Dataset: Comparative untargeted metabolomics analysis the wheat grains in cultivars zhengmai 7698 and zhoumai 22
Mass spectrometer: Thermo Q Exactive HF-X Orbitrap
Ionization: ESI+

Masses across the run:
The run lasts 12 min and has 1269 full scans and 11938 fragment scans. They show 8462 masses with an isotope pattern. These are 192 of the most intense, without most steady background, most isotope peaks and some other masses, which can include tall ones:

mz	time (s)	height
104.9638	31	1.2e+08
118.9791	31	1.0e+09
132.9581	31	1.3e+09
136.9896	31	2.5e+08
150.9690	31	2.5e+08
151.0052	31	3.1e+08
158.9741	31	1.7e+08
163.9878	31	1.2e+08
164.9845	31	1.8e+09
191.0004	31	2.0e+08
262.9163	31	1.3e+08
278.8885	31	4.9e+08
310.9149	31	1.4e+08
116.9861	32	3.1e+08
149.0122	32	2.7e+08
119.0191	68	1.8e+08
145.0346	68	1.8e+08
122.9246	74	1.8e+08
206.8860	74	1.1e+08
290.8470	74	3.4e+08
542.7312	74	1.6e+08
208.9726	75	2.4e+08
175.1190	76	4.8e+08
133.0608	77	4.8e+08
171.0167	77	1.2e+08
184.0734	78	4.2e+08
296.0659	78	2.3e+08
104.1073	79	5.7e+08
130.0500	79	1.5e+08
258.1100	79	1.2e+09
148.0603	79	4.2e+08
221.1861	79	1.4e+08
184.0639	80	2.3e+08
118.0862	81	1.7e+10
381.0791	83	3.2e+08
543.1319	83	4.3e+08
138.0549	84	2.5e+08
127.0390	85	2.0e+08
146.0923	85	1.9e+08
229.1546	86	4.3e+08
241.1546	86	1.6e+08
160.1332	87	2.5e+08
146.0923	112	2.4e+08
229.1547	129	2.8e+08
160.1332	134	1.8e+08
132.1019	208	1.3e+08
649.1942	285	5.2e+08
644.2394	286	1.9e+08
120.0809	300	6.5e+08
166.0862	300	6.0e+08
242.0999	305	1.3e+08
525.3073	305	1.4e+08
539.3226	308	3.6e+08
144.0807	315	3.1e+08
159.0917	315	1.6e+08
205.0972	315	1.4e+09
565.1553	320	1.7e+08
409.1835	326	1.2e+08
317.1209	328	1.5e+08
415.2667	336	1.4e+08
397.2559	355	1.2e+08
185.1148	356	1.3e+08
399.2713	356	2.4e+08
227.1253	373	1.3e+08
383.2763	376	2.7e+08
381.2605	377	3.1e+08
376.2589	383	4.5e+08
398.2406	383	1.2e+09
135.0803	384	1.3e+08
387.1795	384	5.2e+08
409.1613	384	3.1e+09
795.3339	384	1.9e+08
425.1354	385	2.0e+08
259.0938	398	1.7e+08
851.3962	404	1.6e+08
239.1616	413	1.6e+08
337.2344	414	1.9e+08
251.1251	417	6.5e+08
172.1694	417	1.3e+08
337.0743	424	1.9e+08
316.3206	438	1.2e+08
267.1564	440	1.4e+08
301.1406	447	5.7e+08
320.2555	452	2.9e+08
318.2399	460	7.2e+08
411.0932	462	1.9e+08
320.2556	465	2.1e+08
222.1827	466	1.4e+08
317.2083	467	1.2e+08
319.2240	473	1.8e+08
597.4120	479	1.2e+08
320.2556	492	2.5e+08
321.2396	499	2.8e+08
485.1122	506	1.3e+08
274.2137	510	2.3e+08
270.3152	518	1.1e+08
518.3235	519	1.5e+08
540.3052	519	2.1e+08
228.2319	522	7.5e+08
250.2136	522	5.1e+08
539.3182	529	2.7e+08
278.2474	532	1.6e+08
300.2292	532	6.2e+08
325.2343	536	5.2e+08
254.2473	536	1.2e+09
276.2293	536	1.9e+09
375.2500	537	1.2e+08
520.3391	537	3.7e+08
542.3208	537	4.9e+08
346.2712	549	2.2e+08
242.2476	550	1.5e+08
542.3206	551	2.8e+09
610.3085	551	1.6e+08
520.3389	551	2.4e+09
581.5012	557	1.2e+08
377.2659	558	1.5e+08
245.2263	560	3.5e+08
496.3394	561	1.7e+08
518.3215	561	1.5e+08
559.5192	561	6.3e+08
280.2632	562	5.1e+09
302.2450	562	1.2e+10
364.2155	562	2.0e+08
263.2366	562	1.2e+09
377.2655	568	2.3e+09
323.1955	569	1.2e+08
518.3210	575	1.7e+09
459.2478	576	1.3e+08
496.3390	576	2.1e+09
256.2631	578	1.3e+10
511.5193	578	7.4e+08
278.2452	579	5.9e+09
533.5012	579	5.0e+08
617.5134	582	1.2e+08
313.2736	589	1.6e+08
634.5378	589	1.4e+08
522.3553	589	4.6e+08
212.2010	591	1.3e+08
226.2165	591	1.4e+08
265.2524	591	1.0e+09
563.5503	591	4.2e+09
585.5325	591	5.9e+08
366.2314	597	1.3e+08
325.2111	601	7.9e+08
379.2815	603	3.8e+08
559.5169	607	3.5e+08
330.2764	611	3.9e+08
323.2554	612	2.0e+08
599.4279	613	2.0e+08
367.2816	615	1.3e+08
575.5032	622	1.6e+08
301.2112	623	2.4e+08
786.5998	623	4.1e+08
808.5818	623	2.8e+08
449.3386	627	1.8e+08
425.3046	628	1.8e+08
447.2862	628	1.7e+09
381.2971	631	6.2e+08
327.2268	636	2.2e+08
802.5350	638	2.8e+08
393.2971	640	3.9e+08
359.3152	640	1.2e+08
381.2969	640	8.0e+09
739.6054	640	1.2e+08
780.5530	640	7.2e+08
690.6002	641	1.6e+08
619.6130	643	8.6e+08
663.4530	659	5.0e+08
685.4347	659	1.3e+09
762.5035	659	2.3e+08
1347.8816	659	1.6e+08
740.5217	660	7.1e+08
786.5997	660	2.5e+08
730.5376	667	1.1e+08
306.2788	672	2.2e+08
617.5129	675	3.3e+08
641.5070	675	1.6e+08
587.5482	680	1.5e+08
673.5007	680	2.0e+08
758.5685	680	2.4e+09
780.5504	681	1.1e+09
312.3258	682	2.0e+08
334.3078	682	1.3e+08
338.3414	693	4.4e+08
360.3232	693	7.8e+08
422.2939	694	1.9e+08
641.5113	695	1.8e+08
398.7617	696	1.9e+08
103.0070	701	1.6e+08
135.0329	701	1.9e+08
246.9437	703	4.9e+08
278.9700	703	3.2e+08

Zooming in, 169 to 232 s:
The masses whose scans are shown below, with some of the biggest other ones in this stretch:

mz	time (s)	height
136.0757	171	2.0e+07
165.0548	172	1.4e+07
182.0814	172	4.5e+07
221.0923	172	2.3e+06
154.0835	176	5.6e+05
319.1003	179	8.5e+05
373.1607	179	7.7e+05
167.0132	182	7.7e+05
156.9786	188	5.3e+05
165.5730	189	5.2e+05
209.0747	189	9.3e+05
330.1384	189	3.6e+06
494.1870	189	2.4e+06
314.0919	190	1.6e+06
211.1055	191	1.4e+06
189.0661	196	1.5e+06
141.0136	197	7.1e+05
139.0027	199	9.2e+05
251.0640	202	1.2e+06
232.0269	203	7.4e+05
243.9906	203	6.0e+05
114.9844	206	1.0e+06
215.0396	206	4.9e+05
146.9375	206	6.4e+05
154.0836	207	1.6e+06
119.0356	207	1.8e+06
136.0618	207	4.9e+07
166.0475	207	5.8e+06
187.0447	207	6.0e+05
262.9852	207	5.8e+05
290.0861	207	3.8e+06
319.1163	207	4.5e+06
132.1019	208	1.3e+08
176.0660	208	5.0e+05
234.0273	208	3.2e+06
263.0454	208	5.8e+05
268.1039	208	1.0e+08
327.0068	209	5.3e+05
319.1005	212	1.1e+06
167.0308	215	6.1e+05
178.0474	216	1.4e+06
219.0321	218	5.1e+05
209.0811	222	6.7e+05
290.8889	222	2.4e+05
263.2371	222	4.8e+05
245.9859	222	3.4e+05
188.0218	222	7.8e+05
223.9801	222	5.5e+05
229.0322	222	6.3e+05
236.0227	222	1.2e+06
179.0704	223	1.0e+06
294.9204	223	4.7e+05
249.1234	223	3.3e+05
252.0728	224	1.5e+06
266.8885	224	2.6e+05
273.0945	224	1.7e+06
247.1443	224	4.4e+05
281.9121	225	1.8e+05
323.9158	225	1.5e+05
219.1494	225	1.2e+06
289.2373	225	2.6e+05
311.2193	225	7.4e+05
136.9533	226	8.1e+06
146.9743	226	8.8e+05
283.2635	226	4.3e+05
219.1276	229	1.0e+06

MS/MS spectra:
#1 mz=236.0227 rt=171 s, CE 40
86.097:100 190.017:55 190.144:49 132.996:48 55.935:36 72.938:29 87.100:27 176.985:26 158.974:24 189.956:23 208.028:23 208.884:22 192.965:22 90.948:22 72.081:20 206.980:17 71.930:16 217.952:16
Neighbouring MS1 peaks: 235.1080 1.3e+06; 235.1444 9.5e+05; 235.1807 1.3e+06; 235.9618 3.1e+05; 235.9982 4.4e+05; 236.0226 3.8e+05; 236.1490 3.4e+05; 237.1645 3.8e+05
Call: Reads as inorganic or metal-containing ion. Confidence 0.80. The spectrum may be mixed.

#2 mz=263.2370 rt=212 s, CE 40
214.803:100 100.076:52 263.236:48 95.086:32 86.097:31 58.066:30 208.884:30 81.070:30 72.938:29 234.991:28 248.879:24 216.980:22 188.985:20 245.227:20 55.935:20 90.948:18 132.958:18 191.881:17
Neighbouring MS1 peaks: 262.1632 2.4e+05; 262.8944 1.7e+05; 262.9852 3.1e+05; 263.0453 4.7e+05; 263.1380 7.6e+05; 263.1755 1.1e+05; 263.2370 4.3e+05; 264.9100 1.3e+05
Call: Low-mass fragments fit 95.086 C7H11+, 81.070 C6H9+, 58.066 C3H8N+. The spectrum may be mixed.

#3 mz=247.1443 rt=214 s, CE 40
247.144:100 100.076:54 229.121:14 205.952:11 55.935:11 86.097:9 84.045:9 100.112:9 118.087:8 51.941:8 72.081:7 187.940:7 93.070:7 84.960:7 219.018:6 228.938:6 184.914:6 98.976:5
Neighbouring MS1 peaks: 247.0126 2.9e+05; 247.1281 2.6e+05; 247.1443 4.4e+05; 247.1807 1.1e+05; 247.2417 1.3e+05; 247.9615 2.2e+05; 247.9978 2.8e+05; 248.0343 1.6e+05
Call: Low-mass fragments fit 100.112 C6H14N+, 100.076 C5H10NO+, 86.097 C5H12N+, 84.045 C4H6NO+, 72.081 C4H10N+. Often a marker: 86.097 (leucine or isoleucine immonium), 84.045 (glutamate or glutamine fragment); isomers are possible. Tentative formulas, best first: C14H19N2O2+, score 0.22. The spectrum may be mixed.

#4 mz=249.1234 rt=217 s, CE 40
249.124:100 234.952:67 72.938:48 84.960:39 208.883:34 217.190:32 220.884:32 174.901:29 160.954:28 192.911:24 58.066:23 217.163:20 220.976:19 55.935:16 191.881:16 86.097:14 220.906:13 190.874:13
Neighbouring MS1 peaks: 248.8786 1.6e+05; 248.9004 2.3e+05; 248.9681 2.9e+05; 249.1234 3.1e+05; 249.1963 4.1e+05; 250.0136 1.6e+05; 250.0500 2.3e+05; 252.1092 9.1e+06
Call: Reads as inorganic or metal-containing ion. Confidence 0.80. The spectrum may be mixed.

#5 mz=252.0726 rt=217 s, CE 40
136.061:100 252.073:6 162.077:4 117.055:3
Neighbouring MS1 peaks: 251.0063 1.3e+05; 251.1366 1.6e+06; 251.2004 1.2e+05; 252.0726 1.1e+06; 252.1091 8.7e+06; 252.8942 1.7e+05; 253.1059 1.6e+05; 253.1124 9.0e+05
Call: C9H10N5O4+; most likely C9H9N5O4 as [M+H]+. No structure assigned. The spectrum may be mixed.

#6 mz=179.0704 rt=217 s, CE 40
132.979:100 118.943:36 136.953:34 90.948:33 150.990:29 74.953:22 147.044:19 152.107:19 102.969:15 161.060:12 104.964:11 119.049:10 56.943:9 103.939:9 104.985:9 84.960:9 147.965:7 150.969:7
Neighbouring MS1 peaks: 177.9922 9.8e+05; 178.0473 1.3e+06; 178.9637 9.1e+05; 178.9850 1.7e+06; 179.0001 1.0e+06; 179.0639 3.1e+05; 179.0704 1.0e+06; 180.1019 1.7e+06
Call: Best ion formula, uncertain: C10H11O3+. The call may need more than this one scan. Much of the strong signal is not assigned to this ion. The spectrum may be mixed.

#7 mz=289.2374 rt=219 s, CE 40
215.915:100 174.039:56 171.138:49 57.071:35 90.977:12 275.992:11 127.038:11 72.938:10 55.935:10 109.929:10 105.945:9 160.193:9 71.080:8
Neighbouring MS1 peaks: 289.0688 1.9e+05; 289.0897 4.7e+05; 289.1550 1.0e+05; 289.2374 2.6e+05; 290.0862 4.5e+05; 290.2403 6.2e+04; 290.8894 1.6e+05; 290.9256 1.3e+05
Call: Best ion formula, uncertain: C16H33O4+. A better scan would help confirm this. The spectrum may be mixed.

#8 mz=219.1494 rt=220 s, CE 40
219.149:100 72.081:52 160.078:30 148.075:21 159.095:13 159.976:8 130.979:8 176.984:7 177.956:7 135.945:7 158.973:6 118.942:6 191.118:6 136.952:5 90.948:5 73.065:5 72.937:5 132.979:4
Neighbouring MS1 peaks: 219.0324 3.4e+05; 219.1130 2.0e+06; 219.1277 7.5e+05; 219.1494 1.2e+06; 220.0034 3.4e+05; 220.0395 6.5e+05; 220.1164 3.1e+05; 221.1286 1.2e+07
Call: Assigned product ions: 148.075 C9H10NO+, 72.081 C4H10N+. Best ion formula, uncertain: C13H19N2O+. The spectrum may be mixed.

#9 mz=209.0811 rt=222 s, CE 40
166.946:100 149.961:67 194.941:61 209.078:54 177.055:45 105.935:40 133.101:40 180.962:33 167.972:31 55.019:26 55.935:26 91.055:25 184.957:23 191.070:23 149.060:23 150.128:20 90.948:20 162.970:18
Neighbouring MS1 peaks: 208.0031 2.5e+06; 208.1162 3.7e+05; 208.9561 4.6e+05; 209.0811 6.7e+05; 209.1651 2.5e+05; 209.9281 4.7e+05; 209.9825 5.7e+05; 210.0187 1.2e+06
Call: Mass differences fit CH4O to 177.055. Low-mass fragments fit 133.101 C10H13+, 91.055 C7H7+, 55.019 C3H3O+. Often a marker: 91.055 (benzyl or tropylium); isomers are possible. The spectrum may be mixed.

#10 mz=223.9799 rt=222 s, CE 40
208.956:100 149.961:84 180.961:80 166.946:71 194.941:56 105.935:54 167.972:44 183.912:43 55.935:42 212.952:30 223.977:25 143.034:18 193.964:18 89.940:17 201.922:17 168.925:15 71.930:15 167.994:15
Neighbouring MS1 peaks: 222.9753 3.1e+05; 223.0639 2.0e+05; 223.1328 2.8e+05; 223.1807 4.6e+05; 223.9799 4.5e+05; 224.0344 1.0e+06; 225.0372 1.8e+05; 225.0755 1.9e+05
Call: Reads as inorganic or metal-containing ion. Confidence 0.80. The spectrum may be mixed.

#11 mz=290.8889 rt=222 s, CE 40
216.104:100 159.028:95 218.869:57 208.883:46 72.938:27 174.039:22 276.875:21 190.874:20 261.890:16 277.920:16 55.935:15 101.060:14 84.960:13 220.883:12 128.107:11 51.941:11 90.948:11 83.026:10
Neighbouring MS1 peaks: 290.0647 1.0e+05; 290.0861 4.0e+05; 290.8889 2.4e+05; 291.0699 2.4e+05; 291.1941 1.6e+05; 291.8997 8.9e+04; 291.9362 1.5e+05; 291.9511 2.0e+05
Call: Reads as inorganic or metal-containing ion. Confidence 0.80. The spectrum may be mixed.

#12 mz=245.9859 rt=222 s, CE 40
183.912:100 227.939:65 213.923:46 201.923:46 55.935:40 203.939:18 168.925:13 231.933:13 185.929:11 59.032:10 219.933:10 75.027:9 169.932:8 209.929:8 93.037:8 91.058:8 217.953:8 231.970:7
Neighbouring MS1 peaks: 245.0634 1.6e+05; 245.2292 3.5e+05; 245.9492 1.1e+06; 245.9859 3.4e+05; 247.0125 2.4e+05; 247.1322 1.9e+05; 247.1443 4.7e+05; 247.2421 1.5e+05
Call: Reads as inorganic or metal-containing ion. Confidence 0.80. The spectrum may be mixed.

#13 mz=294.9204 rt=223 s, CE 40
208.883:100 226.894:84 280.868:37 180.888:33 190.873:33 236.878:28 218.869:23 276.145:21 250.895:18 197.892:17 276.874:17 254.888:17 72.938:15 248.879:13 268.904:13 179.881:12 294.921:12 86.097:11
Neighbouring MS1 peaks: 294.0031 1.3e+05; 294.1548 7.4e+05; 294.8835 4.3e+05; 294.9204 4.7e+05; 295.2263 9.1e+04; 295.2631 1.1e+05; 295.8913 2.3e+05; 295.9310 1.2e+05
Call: Reads as inorganic or metal-containing ion. Confidence 0.80. The spectrum may be mixed.

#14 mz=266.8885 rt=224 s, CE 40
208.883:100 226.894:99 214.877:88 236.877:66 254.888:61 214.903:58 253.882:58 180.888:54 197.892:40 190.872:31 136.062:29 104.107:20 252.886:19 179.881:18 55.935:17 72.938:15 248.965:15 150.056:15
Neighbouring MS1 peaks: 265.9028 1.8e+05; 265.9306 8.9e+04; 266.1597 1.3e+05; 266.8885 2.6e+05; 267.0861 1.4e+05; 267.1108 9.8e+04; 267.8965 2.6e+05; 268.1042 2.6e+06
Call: Reads as inorganic or metal-containing ion. Confidence 0.80. The spectrum may be mixed.

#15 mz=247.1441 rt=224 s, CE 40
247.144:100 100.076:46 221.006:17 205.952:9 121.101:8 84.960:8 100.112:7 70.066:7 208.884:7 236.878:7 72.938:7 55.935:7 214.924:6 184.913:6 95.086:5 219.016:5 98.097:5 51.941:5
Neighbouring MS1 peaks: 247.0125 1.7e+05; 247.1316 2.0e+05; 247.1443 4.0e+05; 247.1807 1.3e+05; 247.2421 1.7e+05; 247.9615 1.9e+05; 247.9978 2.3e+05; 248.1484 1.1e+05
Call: Low-mass fragments fit 121.101 C9H13+, 100.112 C6H14N+, 100.076 C5H10NO+, 95.086 C7H11+, 70.066 C4H8N+. Often a marker: 70.066 (proline immonium); isomers are possible. The spectrum may be mixed.

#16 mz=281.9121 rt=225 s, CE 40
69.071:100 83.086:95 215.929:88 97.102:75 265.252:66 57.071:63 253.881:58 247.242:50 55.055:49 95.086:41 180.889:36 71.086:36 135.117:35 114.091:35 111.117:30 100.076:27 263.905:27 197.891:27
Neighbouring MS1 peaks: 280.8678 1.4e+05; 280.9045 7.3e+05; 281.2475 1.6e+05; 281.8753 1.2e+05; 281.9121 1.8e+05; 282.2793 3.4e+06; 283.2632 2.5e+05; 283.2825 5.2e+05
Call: Mass differences fit C2H4 to 253.881. Low-mass fragments fit 71.086 C5H11+, 69.071 C5H9+, 57.071 C4H9+, 55.055 C4H7+. The spectrum may be mixed.

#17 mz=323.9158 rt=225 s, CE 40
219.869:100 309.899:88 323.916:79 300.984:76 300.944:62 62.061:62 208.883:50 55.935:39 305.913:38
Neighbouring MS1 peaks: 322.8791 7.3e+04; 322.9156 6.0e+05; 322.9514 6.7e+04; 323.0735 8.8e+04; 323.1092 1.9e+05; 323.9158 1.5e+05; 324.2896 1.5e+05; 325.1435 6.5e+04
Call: Reads as inorganic or metal-containing ion. Confidence 0.65.

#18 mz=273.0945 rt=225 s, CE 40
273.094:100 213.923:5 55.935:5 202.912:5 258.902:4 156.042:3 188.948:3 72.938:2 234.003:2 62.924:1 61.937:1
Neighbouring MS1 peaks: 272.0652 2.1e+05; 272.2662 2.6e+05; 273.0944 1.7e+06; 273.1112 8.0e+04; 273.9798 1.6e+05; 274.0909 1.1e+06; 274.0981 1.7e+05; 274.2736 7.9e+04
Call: Reads as inorganic or metal-containing ion. Confidence 0.80.

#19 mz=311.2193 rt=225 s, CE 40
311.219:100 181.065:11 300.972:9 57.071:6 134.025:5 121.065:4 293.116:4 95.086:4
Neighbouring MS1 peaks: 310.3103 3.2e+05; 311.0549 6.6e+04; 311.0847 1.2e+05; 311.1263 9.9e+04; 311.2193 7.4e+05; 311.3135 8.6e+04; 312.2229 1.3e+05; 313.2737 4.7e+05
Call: Best ion formula, uncertain: C16H32NaO4+. This ion alone may not settle the call.

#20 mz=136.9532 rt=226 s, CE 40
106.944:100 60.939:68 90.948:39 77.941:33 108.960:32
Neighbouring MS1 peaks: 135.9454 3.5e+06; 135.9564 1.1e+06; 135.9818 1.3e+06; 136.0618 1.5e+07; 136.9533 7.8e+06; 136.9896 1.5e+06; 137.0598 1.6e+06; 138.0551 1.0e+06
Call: Reads as inorganic or metal-containing ion. Confidence 0.80.

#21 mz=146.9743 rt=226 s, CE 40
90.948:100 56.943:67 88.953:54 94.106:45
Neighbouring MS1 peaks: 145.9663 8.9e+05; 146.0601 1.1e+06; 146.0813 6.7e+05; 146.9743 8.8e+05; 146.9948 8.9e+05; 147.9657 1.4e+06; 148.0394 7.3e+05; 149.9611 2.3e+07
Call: Reads as inorganic or metal-containing ion. Confidence 0.65. The spectrum may be mixed.

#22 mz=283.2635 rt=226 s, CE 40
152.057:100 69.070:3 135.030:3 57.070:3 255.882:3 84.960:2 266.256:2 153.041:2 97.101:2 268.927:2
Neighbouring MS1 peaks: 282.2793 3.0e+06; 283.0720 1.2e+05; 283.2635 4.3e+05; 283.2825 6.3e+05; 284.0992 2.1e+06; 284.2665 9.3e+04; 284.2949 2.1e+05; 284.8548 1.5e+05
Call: Best ion formula, uncertain: C18H35O2+. The call may need more than this one scan. Much of the strong signal is not assigned to this ion. The spectrum may be mixed.

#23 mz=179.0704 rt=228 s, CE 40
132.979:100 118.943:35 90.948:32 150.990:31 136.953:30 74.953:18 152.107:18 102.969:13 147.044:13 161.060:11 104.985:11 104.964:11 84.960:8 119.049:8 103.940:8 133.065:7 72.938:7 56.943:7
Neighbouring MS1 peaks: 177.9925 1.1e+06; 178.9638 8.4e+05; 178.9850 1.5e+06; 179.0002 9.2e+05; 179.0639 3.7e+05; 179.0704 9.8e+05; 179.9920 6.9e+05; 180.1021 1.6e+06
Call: Best ion formula, uncertain: C10H11O3+. The call may need more than this one scan. Much of the strong signal is not assigned to this ion. The spectrum may be mixed.

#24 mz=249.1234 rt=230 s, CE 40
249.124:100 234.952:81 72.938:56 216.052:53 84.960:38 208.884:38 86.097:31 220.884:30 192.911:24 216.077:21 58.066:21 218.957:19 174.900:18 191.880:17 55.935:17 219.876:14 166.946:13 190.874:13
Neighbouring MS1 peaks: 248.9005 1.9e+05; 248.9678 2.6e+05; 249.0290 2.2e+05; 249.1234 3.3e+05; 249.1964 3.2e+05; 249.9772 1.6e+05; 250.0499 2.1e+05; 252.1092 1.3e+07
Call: Reads as inorganic or metal-containing ion. Confidence 0.80. The spectrum may be mixed.

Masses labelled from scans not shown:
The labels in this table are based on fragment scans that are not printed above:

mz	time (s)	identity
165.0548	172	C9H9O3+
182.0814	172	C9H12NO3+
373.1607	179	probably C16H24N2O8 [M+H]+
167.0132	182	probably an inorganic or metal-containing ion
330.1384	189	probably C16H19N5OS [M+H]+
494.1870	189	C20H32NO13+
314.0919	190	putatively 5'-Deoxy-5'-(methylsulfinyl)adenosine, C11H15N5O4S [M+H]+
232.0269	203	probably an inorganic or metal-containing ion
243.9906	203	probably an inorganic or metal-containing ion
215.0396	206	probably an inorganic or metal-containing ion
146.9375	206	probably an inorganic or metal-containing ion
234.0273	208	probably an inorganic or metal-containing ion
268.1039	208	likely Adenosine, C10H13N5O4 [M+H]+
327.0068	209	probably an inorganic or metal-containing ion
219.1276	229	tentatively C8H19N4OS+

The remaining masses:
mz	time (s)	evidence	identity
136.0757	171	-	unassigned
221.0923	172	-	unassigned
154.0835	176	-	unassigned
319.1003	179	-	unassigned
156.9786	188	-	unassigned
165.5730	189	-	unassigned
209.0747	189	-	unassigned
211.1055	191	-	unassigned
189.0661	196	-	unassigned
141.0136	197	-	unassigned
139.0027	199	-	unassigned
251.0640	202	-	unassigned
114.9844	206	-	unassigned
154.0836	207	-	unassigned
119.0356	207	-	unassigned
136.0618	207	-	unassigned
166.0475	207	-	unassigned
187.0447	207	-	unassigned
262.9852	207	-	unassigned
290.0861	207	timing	probably [M+Na]+ of the molecule that gives 268.1039 (likely Adenosine)
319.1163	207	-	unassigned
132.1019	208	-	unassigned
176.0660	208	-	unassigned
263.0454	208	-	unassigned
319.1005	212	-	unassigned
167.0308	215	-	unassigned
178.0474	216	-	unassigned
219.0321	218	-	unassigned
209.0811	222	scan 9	unassigned
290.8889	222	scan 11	probably an inorganic or metal-containing ion
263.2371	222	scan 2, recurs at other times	unassigned (perhaps background, or a peak's tail)
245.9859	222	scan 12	probably an inorganic or metal-containing ion
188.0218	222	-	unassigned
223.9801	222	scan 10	probably an inorganic or metal-containing ion
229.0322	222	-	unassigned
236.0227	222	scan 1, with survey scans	probably an isotope peak of 234.0273
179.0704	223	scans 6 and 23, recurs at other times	tentatively C10H11O3+ (the spectrum may be mixed) (perhaps background, or a peak's tail)
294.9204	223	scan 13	probably an inorganic or metal-containing ion
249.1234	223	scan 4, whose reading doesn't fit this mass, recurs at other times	unassigned (perhaps background, or a peak's tail)
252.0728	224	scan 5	probably C9H9N5O4 [M+H]+ (the spectrum may be mixed)
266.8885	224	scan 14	probably an inorganic or metal-containing ion
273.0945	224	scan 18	probably an inorganic or metal-containing ion
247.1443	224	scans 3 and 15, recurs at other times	unassigned (perhaps background, or a peak's tail)
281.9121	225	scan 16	unassigned
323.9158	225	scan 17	probably an inorganic or metal-containing ion
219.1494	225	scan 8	tentatively C13H19N2O+ (the spectrum may be mixed)
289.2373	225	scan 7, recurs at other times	tentatively C16H33O4+ (the spectrum may be mixed) (perhaps background, or a peak's tail)
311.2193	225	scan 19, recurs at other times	tentatively C16H32NaO4+ (perhaps background, or a peak's tail)
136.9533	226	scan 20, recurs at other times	probably an inorganic or metal-containing ion (perhaps background, or a peak's tail)
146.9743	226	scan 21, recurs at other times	probably an inorganic or metal-containing ion (perhaps background, or a peak's tail)
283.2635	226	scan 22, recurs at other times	tentatively C18H35O2+ (the spectrum may be mixed) (perhaps background, or a peak's tail)

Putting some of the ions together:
- At 208 s, 2 masses probably come from one molecule, likely Adenosine (C10H13N5O4): 268.1039 [M+H]+ and 290.0861 [M+Na]+.